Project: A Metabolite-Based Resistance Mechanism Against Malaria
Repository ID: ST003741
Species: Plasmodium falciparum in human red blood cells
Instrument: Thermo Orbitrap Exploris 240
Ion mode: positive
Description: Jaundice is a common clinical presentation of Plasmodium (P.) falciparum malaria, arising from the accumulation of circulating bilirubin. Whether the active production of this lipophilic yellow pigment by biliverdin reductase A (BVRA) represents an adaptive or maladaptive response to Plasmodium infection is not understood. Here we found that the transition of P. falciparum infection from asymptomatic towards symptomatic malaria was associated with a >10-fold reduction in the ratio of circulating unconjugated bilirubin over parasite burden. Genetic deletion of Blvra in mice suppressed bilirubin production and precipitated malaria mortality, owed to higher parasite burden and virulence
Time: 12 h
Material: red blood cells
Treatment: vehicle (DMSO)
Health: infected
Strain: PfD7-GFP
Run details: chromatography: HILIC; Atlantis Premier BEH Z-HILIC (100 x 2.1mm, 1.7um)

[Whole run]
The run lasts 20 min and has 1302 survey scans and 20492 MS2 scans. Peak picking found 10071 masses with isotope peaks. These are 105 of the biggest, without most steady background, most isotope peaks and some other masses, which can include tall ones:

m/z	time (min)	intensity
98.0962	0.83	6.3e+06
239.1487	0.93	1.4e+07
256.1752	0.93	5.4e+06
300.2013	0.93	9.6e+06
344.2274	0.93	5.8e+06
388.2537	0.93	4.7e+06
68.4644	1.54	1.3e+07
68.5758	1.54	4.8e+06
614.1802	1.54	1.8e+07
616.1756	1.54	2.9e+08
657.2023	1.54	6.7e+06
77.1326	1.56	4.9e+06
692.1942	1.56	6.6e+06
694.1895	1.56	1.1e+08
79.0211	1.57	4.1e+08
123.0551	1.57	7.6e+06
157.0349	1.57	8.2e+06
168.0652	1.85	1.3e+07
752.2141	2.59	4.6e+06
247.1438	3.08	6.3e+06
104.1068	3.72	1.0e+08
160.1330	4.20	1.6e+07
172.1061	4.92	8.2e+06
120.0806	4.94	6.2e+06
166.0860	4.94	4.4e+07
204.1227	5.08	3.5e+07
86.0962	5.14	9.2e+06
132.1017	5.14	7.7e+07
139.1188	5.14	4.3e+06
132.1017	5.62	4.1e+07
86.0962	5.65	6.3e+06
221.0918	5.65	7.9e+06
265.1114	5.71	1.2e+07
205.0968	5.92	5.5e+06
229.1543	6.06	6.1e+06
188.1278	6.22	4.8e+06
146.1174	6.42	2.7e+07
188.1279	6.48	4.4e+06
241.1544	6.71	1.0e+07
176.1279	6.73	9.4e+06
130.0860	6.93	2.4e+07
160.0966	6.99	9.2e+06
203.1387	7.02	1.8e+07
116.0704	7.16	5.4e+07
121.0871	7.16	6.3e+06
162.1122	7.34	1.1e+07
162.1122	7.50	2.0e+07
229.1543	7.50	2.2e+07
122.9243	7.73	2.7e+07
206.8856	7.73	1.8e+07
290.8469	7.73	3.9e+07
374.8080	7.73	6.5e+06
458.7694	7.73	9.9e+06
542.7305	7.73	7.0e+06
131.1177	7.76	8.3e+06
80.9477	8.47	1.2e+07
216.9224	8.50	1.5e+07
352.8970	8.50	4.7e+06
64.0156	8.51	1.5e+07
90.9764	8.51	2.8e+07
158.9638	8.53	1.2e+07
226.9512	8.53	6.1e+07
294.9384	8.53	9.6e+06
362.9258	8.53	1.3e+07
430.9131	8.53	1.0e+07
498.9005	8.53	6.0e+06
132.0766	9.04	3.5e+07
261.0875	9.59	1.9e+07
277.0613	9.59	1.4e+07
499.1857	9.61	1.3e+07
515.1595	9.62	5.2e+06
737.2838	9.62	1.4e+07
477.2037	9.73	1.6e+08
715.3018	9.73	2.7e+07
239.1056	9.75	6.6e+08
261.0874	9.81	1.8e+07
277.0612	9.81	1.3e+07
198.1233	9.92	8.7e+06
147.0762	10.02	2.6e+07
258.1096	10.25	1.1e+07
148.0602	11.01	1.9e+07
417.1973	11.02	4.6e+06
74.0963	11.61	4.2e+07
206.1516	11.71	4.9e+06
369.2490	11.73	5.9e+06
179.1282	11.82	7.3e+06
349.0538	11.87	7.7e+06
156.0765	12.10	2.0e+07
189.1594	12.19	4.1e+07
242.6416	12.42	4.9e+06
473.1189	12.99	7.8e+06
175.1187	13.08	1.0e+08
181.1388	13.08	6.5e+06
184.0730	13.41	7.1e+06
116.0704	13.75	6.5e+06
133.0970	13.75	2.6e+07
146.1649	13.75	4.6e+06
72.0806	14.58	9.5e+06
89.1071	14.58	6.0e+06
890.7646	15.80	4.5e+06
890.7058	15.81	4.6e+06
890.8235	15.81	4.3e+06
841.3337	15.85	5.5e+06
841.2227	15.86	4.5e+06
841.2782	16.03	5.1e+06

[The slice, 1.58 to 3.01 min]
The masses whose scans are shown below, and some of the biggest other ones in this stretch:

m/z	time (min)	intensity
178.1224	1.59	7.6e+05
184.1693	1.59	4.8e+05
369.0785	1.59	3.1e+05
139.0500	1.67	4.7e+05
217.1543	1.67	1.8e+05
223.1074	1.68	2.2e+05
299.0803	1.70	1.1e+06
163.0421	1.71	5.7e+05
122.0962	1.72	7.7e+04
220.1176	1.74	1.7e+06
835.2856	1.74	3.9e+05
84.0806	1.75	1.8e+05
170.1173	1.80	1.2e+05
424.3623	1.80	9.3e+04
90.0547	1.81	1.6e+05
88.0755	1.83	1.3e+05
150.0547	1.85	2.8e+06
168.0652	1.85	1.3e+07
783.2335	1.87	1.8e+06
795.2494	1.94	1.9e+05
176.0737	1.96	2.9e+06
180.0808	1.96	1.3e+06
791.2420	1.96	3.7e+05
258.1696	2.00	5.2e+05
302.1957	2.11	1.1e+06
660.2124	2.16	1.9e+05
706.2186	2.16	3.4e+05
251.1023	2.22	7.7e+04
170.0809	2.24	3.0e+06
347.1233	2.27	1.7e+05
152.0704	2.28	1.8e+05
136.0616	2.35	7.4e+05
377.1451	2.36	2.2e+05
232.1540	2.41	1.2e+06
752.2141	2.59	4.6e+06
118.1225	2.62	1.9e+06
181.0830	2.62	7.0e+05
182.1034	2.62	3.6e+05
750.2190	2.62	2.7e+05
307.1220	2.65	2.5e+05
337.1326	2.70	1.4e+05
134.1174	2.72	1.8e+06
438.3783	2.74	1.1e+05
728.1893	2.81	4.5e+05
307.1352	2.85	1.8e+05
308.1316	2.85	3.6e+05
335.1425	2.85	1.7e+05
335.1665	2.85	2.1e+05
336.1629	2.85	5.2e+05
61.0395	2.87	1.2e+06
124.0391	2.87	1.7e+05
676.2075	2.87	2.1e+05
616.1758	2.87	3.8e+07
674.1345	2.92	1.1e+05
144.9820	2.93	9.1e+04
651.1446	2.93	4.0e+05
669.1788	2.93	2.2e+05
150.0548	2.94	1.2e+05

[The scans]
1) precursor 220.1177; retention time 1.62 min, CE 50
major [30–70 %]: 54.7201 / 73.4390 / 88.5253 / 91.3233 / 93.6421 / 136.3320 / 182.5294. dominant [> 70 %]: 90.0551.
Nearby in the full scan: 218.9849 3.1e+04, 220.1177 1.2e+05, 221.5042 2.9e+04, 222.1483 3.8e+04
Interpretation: Ion formula C9H18NO5+; adduct and structure open. This scan alone may not settle the call. Some main peaks are unassigned, so the spectrum may be mixed.

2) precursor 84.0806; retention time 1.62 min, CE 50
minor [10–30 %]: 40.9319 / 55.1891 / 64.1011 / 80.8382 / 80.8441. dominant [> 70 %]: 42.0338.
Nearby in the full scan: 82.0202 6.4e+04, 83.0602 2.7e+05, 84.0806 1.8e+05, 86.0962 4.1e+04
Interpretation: Ion formula C5H10N+; adduct and structure open. This scan alone may not settle the call.
Peak formulas, by exact mass: m/z 42.0338 C2H4N+
Possible structures for C5H9N [M+H]+ (probability): 0.08 Pentanenitrile, CCCCC#N; 0.03 Isovaleronitrile, CC(C)CC#N; 0.89 none of these

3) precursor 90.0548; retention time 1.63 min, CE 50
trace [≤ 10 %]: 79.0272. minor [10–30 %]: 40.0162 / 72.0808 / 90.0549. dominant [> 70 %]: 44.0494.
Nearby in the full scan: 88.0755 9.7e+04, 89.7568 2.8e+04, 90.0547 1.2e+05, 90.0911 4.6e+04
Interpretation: C3H8NO2+; most likely C3H7NO2 as [M+H]+. No structure assigned.
Peak formulas, by exact mass: m/z 90.0549 precursor; m/z 44.0494 C2H6N+
Possible structures for C3H7NO2 [M+H]+ (probability): 0.34 Sarcosine, CNCC(=O)O; 0.66 none of these

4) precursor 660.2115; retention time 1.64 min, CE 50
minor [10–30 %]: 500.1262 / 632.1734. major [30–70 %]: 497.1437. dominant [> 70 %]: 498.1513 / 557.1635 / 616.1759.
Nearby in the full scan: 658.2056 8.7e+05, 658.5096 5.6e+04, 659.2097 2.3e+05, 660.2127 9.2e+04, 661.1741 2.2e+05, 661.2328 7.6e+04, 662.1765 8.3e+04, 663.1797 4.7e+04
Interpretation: No confident formula. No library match.

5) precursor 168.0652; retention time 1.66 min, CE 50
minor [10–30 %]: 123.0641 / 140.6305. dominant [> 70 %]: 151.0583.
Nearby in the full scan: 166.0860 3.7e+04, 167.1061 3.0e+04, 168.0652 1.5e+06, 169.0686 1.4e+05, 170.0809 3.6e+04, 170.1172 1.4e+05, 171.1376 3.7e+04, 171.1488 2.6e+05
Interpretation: Best ion formula, uncertain: C8H10NO3+. Some main peaks are unassigned, so the spectrum may be mixed.

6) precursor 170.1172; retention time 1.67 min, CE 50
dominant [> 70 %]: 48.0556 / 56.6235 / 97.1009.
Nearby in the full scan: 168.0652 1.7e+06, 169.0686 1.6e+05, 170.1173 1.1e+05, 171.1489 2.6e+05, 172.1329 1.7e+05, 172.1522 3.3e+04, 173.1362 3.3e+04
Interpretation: Ion formula C9H16NO2+; adduct and structure open. This scan alone may not settle the call.

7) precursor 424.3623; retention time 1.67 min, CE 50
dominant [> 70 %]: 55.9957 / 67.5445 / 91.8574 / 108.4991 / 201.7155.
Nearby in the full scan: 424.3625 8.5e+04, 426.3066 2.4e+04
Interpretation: Best ion formula, uncertain: C22H50NO6+. This scan alone may not settle the call. Some main peaks are unassigned, so the spectrum may be mixed.

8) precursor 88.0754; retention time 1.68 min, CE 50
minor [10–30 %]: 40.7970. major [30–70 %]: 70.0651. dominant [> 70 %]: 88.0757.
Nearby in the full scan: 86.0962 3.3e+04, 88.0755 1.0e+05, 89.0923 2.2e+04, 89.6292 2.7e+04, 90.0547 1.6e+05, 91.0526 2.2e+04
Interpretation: Ion formula C4H10NO+; adduct and structure open. This scan alone may not settle the call.
Peak formulas, by exact mass: m/z 88.0757 precursor; m/z 70.0651 C4H8N+
Possible structures for C4H9NO [M+H]+ (probability): 0.07 2-(1-Aziridinyl)ethanol, OCCN1CC1; 0.04 1-aminocyclobutan-1-ol, NC1(O)CCC1; 0.03 1-(methylamino)prop-2-en-1-ol, C=CC(O)NC; 0.86 none of these

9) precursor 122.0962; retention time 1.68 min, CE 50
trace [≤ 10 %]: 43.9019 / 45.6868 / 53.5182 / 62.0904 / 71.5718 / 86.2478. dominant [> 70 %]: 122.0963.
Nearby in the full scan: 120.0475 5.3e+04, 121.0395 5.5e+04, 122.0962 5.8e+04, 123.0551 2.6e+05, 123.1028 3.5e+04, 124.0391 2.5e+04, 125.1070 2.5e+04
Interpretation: Ion formula C8H12N+; adduct and structure open. This scan alone may not settle the call.

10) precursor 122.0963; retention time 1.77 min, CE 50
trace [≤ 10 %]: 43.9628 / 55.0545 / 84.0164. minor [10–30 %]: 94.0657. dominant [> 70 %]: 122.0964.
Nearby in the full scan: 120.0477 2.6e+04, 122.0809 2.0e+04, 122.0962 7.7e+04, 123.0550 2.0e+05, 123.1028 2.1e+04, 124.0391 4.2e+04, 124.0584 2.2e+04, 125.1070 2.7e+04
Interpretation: C8H12N+; most likely C8H11N as [M+H]+. No structure assigned.
Peak formulas, by exact mass: m/z 122.0964 precursor; m/z 94.0657 C6H8N+; m/z 55.0545 C4H7+
Possible structures for C8H11N [M+H]+ (probability): 0.35 N-ethylaniline, CCNc1ccccc1; 0.11 2-Ethylaniline, CCc1ccccc1N; 0.10 4-ethylaniline, CCc1ccc(N)cc1; 0.44 none of these

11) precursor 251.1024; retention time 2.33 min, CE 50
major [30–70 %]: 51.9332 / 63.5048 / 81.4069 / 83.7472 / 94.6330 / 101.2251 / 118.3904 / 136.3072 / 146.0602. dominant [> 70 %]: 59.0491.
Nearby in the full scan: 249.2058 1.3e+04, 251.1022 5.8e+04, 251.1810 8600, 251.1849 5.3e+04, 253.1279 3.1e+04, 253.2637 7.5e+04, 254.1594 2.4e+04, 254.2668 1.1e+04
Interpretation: Best ion formula, uncertain: C12H15N2O4+. Some main peaks are unassigned, so the spectrum may be mixed. The spectrum may be mixed.

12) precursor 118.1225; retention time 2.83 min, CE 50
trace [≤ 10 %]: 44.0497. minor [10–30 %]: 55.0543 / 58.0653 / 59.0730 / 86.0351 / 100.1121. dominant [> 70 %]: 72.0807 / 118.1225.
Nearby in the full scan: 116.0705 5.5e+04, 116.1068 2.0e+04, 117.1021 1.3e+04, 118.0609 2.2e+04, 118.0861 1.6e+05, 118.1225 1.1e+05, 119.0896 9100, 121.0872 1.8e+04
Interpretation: [M+H]+ of C6H15NO; a weak lead is N,N-Diethylethanolamine, CCN(CC)CCO or something close to it. Class: Organonitrogen compounds. The spectrum may be mixed.
Peak formulas, by exact mass: m/z 118.1225 precursor; m/z 100.1121 C6H14N+; m/z 72.0807 C4H10N+; m/z 58.0653 C3H8N+; m/z 55.0543 C4H7+; m/z 44.0497 C2H6N+
Possible structures for C6H15NO [M+H]+ (probability): 0.44 N,N-Diethylethanolamine, CCN(CC)CCO; 0.56 none of these

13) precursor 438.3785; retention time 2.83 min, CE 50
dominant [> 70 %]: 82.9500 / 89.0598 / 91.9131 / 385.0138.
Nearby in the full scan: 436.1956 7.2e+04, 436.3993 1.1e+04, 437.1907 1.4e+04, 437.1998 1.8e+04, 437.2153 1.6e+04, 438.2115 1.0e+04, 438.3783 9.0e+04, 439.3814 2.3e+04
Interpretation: Best ion formula, uncertain: C23H52NO6+. This scan alone may not settle the call. Some main peaks are unassigned, so the spectrum may be mixed.

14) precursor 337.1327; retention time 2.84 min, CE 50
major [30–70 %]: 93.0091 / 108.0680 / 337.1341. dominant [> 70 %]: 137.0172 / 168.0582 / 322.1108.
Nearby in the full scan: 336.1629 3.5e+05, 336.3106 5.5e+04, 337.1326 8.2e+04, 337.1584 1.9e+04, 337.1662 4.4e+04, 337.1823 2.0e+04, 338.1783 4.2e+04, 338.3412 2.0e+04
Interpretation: Best ion formula, uncertain: C15H21N4O3S+. This scan alone may not settle the call. The spectrum may be mixed.
Peak formulas, by exact mass: m/z 337.1341 precursor; m/z 168.0582 C7H10N3S+; m/z 137.0172 C6H5N2S+; m/z 108.0680 C6H8N2+•; m/z 93.0091 C4HN2O+

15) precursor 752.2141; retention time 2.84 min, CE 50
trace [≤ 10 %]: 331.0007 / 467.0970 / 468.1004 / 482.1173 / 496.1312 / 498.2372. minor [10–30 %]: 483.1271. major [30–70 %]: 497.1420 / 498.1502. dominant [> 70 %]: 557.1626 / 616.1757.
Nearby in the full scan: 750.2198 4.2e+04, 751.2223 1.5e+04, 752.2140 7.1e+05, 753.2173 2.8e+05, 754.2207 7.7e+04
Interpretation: Ranked ion formulas (unconfirmed): C32H38N3O18+ 0.18. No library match.

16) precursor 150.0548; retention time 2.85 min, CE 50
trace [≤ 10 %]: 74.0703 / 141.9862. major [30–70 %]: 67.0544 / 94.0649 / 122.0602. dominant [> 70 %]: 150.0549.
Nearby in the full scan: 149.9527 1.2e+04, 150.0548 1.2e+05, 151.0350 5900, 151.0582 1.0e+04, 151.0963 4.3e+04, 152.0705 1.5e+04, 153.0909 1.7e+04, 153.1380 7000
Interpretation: C8H8NO2+; most likely C8H7NO2 as [M+H]+. No structure assigned.
Peak formulas, by exact mass: m/z 150.0549 precursor; m/z 122.0602 C7H8NO+; m/z 94.0649 C6H8N+; m/z 67.0544 C5H7+
Possible structures (probability): 0.14 6-methylpyridine-2,4-dicarbaldehyde, Cc1cc(C=O)cc(C=O)n1 as [M+H]+; 0.03 Pyridoxal, Cc1ncc(CO)c(C=O)c1O as [M+H-H2O]+; 0.83 none of these

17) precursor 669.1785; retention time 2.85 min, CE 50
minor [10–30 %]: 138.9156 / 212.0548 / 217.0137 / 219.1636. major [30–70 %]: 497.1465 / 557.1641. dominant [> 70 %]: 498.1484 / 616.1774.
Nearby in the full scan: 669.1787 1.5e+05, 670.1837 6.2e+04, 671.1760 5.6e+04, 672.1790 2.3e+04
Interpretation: No confident formula. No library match.

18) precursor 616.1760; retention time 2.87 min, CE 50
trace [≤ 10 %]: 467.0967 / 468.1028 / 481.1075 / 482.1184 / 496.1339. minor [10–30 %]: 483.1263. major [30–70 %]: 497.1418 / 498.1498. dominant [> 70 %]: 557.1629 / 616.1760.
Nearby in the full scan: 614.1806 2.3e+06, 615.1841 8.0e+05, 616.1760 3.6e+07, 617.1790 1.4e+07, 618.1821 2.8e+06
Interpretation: Ranked ion formulas (unconfirmed): C28H30N3O13+ 0.53. The first would be C28H29N3O13 as [M+H]+. Under C28H30N3O13+: fragments: 498.1498 C24H24N3O9+, 496.1339 C24H22N3O9+, 482.1184 C23H20N3O9+, 468.1028 C22H18N3O9+. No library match.

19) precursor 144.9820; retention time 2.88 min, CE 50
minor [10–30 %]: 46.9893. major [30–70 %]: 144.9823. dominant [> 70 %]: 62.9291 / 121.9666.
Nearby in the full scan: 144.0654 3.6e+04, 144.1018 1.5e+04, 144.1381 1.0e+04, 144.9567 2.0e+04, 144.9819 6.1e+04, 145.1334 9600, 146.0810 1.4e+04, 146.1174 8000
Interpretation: Reads as inorganic or metal-containing ion. This scan alone may not settle the call.

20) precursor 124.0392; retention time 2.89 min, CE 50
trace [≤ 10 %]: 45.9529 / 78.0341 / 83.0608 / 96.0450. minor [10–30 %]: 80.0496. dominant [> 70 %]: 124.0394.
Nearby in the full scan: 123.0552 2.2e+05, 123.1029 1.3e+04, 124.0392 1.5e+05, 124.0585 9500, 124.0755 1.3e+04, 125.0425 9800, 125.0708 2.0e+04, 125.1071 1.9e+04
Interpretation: C6H6NO2+; most likely C6H5NO2 as [M+H]+. No structure assigned. Class: Pyridines and derivatives.
Peak formulas, by exact mass: m/z 124.0394 precursor; m/z 96.0450 C5H6NO+; m/z 80.0496 C5H6N+; m/z 78.0341 C5H4N+
Possible structures for C6H5NO2 [M+H]+ (probability): 0.49 nicotinic acid, O=C(O)c1cccnc1; 0.12 Isonicotinic acid, O=C(O)c1ccncc1; 0.39 none of these

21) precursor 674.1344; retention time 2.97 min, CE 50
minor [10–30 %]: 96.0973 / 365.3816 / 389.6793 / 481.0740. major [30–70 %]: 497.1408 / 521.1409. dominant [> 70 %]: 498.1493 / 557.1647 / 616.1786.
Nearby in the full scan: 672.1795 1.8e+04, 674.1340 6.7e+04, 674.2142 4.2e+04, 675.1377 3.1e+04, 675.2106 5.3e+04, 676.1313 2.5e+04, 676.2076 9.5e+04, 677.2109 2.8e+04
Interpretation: Ranked ion formulas (unconfirmed): C37H30ClNNaO6S+ 0.15. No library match.

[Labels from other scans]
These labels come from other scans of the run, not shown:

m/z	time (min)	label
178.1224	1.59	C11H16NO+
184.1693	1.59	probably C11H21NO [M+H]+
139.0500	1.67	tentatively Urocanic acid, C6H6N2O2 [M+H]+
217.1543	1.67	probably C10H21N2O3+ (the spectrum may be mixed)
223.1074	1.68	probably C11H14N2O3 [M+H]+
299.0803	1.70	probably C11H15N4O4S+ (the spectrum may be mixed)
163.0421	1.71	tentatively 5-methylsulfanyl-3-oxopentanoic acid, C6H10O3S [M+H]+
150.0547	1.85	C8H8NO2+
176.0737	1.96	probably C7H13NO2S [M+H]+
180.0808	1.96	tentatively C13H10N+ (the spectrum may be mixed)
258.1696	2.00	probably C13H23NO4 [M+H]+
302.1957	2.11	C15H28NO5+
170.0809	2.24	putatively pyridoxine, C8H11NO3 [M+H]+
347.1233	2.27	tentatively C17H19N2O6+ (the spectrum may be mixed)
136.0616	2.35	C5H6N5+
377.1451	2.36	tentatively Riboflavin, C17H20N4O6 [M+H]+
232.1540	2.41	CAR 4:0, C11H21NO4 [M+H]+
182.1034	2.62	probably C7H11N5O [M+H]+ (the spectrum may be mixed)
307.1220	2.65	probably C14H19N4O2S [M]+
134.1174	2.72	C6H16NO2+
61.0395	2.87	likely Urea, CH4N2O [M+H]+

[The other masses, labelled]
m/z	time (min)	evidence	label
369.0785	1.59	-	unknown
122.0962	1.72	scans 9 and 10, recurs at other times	probably C8H11N [M+H]+ (perhaps background, or a peak's tail)
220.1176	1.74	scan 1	probably C9H18NO5+ (the spectrum may be mixed)
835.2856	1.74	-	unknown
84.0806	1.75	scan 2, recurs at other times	probably C5H10N+ (perhaps background, or a peak's tail)
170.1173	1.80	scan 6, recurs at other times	probably C9H16NO2+ (perhaps background, or a peak's tail)
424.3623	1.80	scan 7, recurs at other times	tentatively C22H50NO6+ (the spectrum may be mixed) (perhaps background, or a peak's tail)
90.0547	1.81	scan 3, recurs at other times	probably C3H7NO2 [M+H]+ (perhaps background, or a peak's tail)
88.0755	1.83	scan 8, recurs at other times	probably C4H10NO+ (perhaps background, or a peak's tail)
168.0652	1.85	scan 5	tentatively C8H10NO3+ (the spectrum may be mixed)
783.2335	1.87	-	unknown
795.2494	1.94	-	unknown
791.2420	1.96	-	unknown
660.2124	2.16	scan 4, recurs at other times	unknown (perhaps background, or a peak's tail)
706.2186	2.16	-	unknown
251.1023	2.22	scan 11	tentatively C12H15N2O4+ (the spectrum may be mixed)
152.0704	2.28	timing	probably [M+H-H2O]+ of the molecule that gives 170.0809 (putatively pyridoxine)
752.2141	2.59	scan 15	unknown
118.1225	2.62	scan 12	tentatively N,N-Diethylethanolamine or an isomer, C6H15NO [M+H]+ (the spectrum may be mixed), usually a lab contaminant
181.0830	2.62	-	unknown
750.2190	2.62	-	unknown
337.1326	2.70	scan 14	tentatively C15H21N4O3S+ (the spectrum may be mixed)
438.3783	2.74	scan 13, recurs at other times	tentatively C23H52NO6+ (the spectrum may be mixed) (perhaps background, or a peak's tail)
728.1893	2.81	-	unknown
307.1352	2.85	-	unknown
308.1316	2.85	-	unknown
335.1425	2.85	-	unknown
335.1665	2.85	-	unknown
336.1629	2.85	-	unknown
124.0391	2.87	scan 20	probably C6H5NO2 [M+H]+
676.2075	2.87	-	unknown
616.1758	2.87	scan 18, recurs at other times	unknown (perhaps background, or a peak's tail)
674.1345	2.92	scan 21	unknown
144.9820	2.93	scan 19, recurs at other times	probably an inorganic or metal-containing ion (perhaps background, or a peak's tail)
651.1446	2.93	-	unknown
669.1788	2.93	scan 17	unknown
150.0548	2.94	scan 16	probably C8H7NO2 [M+H]+

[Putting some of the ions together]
- At 2.24 min, 2 masses probably come from one molecule, putatively pyridoxine (C8H11NO3): 170.0809 [M+H]+ and 152.0704 [M+H-H2O]+.